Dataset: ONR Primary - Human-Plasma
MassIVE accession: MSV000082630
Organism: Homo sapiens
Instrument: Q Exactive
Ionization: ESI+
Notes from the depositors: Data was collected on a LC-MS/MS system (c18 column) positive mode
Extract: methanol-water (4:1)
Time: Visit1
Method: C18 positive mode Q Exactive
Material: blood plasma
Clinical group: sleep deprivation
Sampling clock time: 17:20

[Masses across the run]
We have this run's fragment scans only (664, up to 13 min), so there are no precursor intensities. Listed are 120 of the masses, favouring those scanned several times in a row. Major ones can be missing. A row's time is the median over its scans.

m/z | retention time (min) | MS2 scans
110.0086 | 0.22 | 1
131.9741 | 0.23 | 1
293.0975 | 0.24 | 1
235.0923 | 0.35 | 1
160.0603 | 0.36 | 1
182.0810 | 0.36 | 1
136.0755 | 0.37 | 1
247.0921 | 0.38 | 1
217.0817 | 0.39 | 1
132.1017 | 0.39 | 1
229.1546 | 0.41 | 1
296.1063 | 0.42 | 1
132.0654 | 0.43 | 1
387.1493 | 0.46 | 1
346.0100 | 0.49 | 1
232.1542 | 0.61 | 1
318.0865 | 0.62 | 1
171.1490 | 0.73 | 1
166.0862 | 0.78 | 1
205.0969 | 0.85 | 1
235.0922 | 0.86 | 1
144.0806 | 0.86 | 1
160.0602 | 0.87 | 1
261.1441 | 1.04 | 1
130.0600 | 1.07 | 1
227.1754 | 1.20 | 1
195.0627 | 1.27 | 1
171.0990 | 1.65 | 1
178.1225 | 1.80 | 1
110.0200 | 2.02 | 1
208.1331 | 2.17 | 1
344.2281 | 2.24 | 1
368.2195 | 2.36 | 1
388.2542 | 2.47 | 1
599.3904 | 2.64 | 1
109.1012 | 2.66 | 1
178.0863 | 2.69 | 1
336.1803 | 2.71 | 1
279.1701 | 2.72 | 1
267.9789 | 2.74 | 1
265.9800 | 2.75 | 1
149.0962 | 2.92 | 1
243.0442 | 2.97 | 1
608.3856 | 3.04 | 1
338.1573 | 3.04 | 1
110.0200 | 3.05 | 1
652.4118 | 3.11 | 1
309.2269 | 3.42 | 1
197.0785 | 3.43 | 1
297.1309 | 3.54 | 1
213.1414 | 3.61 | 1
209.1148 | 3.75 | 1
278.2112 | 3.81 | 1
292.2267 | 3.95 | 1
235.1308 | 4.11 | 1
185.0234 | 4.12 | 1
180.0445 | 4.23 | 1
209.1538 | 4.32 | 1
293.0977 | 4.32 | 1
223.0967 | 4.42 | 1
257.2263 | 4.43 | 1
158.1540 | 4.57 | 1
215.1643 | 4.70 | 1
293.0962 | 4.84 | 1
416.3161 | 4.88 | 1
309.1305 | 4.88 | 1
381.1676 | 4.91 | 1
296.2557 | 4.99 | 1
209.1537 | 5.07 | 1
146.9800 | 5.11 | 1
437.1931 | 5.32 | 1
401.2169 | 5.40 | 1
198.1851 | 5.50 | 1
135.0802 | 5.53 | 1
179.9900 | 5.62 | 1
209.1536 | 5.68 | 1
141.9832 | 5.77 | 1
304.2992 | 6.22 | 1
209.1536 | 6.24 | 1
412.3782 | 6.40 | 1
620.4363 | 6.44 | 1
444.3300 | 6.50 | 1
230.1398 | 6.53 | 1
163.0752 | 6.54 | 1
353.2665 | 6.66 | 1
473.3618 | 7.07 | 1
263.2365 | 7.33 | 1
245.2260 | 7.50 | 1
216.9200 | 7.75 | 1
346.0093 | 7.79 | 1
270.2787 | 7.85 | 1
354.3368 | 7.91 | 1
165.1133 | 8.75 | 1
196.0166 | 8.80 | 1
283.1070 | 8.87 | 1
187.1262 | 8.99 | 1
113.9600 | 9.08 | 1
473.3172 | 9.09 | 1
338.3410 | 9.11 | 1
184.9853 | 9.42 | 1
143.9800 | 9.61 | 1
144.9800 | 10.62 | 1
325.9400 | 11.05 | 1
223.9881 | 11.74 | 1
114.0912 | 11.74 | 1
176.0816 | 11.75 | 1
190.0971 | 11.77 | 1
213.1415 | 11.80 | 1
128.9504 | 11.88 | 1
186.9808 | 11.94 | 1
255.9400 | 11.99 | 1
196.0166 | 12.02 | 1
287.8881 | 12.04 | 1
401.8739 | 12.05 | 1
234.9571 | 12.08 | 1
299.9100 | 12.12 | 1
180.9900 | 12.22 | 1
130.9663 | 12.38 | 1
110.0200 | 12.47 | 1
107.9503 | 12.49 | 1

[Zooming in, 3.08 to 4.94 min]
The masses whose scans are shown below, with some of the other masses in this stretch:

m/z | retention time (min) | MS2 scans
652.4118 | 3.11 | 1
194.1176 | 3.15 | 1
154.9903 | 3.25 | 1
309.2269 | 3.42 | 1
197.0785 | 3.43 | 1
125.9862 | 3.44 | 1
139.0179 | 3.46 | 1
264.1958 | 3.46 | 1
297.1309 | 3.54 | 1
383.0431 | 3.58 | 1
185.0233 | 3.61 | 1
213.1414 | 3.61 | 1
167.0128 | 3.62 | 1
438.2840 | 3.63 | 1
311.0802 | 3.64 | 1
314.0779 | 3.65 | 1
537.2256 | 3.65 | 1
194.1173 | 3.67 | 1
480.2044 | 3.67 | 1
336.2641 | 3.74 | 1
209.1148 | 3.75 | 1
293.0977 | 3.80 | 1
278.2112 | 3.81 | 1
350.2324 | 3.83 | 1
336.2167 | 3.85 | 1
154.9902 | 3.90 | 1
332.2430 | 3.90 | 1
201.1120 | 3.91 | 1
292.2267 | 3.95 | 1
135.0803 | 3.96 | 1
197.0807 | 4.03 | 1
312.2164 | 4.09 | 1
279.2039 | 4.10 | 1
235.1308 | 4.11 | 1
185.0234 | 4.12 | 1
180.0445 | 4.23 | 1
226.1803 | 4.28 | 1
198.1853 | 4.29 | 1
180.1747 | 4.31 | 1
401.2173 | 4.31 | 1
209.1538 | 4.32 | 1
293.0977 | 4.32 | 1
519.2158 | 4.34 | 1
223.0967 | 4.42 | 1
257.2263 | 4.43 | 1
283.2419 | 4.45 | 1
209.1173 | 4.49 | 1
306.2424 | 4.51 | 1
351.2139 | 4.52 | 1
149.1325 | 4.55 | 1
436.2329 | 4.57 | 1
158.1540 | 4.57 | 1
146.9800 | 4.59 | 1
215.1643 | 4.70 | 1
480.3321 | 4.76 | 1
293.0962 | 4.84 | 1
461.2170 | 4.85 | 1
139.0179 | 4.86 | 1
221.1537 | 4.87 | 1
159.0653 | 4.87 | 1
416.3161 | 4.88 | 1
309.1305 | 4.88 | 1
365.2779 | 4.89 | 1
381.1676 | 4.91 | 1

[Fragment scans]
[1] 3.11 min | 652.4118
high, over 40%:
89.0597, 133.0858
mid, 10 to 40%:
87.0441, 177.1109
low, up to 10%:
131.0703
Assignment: Likely HO-PEG14-OH, OCCOCCOCCOCCOCCOCCOCCOCCOCCOCCOCCOCCOCCOCCO (C28H58O15, [M+NH4]+). Likely class: Organooxygen compounds.
Structure candidates for C28H58O15 [M+NH4]+, most likely first: HO-PEG14-OH, OCCOCCOCCOCCOCCOCCOCCOCCOCCOCCOCCOCCOCCOCCO (0.86); none of these (0.14)
Peak assignments: 87.0441: C4H7O2+; 89.0597: C4H9O2+; 131.0703: C6H11O3+; 133.0858: C6H13O3+

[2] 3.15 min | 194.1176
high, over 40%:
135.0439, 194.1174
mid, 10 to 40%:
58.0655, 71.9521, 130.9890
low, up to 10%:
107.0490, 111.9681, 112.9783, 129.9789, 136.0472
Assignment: Ion C11H16NO2+, likely [M]+ of C11H16NO2; structure open.
Structure candidates for C11H16NO2 [M]+, most likely first: (4-carboxyphenyl)methyl-trimethylazanium, C[N+](C)(C)Cc1ccc(C(=O)O)cc1 (0.48); (3-carboxyphenyl)methyl-trimethylazanium, C[N+](C)(C)Cc1cccc(C(=O)O)c1 (0.03); none of these (0.49)
Peak assignments: 58.0655: C3H8N+; 107.0490: C7H7O+ loss of C4H9NO; 135.0439: C8H7O2+ loss of C3H9N; 194.1174: C11H16NO2+ precursor

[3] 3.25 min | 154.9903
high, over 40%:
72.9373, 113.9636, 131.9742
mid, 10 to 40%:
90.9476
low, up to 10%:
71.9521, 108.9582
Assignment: Reads as inorganic or metal-containing ion.

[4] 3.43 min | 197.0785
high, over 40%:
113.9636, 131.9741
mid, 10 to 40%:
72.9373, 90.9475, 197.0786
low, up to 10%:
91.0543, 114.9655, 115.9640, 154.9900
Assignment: Reads as inorganic or metal-containing ion.

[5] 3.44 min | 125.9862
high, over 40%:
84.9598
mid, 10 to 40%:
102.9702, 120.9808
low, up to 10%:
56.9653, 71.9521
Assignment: Likely calcium adduct ion: CaC3H4NO2+.

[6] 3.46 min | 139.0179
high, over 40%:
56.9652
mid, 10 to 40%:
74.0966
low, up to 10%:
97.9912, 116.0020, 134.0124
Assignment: Reads as inorganic or metal-containing ion.

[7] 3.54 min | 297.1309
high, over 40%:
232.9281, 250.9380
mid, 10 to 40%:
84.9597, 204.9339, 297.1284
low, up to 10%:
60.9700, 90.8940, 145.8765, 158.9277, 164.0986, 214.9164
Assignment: Reads as inorganic or metal-containing ion.

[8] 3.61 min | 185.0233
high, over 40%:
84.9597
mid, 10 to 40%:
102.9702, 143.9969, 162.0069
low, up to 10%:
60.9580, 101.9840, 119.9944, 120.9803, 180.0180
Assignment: Likely calcium adduct ion: CaC5H9N2O3+.

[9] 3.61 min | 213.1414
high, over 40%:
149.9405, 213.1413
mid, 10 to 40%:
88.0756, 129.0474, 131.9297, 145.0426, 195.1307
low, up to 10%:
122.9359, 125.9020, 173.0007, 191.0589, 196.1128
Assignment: Neutral losses: H2O to 195.1307. No formula scored well. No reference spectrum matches.

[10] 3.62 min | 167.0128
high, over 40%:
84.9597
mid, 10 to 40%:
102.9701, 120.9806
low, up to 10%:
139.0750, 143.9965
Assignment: Reads as inorganic or metal-containing ion.

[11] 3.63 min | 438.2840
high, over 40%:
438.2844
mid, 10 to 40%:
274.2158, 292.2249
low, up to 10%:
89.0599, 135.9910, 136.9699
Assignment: Ion formula probably C24H40NO6+.
Peak assignments: 274.2158: C18H28NO+; 438.2844: C24H40NO6+ precursor

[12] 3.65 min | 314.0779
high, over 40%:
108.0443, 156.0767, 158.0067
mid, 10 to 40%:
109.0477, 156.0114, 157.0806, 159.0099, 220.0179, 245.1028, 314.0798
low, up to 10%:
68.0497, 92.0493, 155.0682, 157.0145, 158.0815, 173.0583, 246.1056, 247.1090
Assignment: Small ions: 156.0767 C6H10N3O2+, 108.0443 C6H6NO+, 92.0493 C6H6N+, 68.0497 C4H6N+. No formula scored well. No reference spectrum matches.

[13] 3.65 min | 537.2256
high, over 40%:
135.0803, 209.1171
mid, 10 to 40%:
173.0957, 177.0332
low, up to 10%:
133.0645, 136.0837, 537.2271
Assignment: Ion formula probably C26H37N2O8S+.
Peak assignments: 133.0645: C9H9O+; 135.0803: C9H11O+; 173.0957: C12H13O+; 209.1171: C12H17O3+; 537.2271: C26H37N2O8S+ precursor

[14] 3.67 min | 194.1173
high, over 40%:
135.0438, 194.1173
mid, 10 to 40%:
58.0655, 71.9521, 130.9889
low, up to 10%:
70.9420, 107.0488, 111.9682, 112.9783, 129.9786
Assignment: Ion C11H16NO2+, likely [M]+ of C11H16NO2; structure open.
Structure candidates for C11H16NO2 [M]+, most likely first: (4-carboxyphenyl)methyl-trimethylazanium, C[N+](C)(C)Cc1ccc(C(=O)O)cc1 (0.48); (3-carboxyphenyl)methyl-trimethylazanium, C[N+](C)(C)Cc1cccc(C(=O)O)c1 (0.03); none of these (0.49)
Peak assignments: 58.0655: C3H8N+; 107.0488: C7H7O+ loss of C4H9NO; 135.0438: C8H7O2+ loss of C3H9N; 194.1173: C11H16NO2+ precursor

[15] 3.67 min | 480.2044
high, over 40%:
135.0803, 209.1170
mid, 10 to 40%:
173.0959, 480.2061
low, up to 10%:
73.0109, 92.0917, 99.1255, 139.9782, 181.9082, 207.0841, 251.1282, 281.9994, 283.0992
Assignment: Ranked ion formulas (unconfirmed): C24H34NO7S+ 0.76. Under C24H34NO7S+: fragments: 283.0992 C14H19O4S+, 251.1282 C14H19O4+, 209.1170 C12H17O3+, 207.0841 C12H15OS+, 173.0959 C12H13O+, 135.0803 C9H11O+, 73.0109 C3H5S+. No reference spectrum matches.

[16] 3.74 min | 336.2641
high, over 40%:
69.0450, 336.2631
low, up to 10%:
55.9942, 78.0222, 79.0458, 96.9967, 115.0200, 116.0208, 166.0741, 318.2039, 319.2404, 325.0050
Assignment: Ion C19H34N3O2+, likely [M+H]+ of C19H33N3O2; structure open. This scan alone may not settle the call.
Peak assignments: 69.0450: C3H5N2+; 336.2631: C19H34N3O2+ precursor

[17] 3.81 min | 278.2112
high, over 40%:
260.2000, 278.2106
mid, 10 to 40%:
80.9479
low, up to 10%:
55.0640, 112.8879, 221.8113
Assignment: Ion C17H28NO2+, likely [M+H]+ of C17H27NO2; structure open.
Structure candidates for C17H27NO2 [M+H]+, most likely first: CC1CC(O)C23CC4CN(C)CCC4C2C(=O)CC3C1 (0.11); CC1CC2CC(=O)C3CCCN4CCCCC23C4(O)C1 (0.05); none of these (0.84)
Peak assignments: 260.2000: C17H26NO+ loss of H2O; 278.2106: C17H28NO2+ precursor

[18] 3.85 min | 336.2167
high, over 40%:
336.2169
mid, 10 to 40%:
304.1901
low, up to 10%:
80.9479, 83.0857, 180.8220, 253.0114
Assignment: Ion C19H30NO4+, likely [M+H]+ of C19H29NO4; structure open.
Structure candidates for C19H29NO4 [M+H]+, most likely first: CCCC(=O)C1=C(N2CCCCC2)CC(C)(C)C(C(=O)OC)C1=O (0.33); CCCCc1ccc(C(OC)OC)c(C=CC(=O)OCC(C)C)n1 (0.04); methyl 12-(4-hydroxyanilino)-12-oxododecanoate, COC(=O)CCCCCCCCCCC(=O)Nc1ccc(O)cc1 (0.04); none of these (0.59)
Peak assignments: 83.0857: C6H11+; 304.1901: C18H26NO3+ loss of CH4O; 336.2169: C19H30NO4+ precursor

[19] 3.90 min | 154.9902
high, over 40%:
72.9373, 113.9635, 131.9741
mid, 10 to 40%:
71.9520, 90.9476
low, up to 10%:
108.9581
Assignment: Reads as inorganic or metal-containing ion.

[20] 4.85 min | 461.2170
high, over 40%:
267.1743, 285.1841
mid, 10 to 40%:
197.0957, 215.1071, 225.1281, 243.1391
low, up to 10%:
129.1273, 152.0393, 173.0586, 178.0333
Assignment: Ion C25H33O8+, likely [M+H]+ of C25H32O8; structure open.
Peak assignments: 129.1273: C8H17O+; 173.0586: C11H9O2+; 197.0957: C14H13O+; 215.1071: C14H15O2+; 225.1281: C16H17O+; 267.1743: C19H23O+; 285.1841: C19H25O2+

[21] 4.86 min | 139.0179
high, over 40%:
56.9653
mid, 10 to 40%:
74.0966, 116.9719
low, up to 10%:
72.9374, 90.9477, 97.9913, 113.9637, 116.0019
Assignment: Reads as inorganic or metal-containing ion.

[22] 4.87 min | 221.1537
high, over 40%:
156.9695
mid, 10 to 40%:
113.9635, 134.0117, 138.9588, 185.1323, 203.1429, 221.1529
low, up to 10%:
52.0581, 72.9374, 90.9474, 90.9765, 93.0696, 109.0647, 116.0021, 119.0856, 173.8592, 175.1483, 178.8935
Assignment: The ion is C14H21O2+. This scan alone may not settle the call. Some main peaks are unassigned, so the spectrum may be mixed.

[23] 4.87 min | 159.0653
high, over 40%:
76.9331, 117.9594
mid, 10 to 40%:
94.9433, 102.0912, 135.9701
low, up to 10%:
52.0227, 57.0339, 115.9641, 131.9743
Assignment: Reads as inorganic or metal-containing ion.

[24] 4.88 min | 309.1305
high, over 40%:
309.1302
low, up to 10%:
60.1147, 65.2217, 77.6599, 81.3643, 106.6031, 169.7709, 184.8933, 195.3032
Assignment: Ion formula probably C14H22NaO6+. Another ion of the same compound would help confirm this.

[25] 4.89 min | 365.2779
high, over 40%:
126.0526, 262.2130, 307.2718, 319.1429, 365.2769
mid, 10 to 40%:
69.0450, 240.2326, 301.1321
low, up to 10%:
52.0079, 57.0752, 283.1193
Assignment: [M+Na]+ of C19H38N2O3; probably Lauramidopropyl betaine, CCCCCCCCCCCC(=O)NCCC[N+](C)(C)CC(=O)[O-] or a near isomer. Likely class: Carboxylic acids and derivatives.
Peak assignments: 69.0450: C3H5N2+; 126.0526: C4H9NNaO2+; 240.2326: C15H30NO+; 262.2130: C15H29NNaO+; 307.2718: C17H36N2NaO+ loss of C2H2O2; 365.2769: C19H38N2NaO3+ precursor

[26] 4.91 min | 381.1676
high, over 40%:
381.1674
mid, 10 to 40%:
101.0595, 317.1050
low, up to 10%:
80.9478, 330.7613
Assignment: Ion formula probably C21H26NaO5+. Another ion of the same compound would help confirm this.

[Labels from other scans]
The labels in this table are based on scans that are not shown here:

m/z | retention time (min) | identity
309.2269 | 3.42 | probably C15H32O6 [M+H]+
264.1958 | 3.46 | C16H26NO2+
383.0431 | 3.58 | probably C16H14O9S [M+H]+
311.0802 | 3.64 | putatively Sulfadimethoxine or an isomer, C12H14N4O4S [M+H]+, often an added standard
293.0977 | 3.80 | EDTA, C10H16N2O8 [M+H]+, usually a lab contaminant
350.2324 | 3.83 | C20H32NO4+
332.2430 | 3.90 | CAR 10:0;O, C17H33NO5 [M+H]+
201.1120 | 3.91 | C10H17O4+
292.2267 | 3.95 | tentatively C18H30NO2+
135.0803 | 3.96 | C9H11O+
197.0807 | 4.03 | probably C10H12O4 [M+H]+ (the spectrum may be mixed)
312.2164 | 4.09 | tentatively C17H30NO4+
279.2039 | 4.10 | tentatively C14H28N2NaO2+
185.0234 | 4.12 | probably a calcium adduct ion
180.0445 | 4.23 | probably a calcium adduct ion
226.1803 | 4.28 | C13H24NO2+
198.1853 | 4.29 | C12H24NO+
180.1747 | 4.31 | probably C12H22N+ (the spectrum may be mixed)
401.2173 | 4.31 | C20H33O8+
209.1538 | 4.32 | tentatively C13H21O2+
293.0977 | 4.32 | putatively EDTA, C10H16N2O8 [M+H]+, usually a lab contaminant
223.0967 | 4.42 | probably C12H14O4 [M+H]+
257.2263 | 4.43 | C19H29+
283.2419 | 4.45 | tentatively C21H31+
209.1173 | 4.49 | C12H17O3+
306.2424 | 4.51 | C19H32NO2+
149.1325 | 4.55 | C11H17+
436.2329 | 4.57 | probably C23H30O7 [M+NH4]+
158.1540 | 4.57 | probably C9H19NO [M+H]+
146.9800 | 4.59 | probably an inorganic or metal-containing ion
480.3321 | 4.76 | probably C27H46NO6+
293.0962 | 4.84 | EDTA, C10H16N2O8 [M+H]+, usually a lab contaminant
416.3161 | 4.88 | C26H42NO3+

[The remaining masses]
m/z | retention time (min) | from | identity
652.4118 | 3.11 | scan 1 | likely HO-PEG14-OH, C28H58O15 [M+NH4]+, usually a lab contaminant
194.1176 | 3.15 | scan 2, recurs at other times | probably C11H16NO2 [M]+ (perhaps background, or a peak's tail)
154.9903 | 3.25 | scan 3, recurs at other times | probably an inorganic or metal-containing ion (perhaps background, or a peak's tail)
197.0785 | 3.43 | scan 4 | probably an inorganic or metal-containing ion
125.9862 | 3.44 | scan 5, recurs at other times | probably a calcium adduct ion (perhaps background, or a peak's tail)
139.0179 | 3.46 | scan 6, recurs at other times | probably an inorganic or metal-containing ion (perhaps background, or a peak's tail)
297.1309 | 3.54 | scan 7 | probably an inorganic or metal-containing ion
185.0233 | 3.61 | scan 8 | probably a calcium adduct ion
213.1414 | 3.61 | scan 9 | unassigned
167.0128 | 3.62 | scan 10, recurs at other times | probably an inorganic or metal-containing ion (perhaps background, or a peak's tail)
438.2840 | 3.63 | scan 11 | tentatively C24H40NO6+
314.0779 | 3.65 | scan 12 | unassigned
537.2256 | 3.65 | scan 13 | tentatively C26H37N2O8S+
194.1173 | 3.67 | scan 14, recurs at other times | probably C11H16NO2 [M]+ (perhaps background, or a peak's tail)
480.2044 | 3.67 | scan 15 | unassigned
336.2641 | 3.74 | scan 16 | probably C19H33N3O2 [M+H]+
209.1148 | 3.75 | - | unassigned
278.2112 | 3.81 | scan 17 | probably C17H27NO2 [M+H]+
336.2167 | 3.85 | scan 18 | probably C19H29NO4 [M+H]+
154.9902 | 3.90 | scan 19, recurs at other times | probably an inorganic or metal-containing ion (perhaps background, or a peak's tail)
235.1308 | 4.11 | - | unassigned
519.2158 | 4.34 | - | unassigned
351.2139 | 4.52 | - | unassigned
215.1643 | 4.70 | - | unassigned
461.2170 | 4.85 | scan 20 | probably C25H32O8 [M+H]+
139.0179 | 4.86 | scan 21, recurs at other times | probably an inorganic or metal-containing ion (perhaps background, or a peak's tail)
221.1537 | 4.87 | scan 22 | probably C14H21O2+ (the spectrum may be mixed)
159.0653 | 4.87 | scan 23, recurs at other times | probably an inorganic or metal-containing ion (perhaps background, or a peak's tail)
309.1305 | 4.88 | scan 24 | tentatively C14H22NaO6+
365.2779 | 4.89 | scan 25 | likely Lauramidopropyl betaine or an isomer, C19H38N2O3 [M+Na]+, usually a lab contaminant
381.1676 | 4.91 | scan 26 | tentatively C21H26NaO5+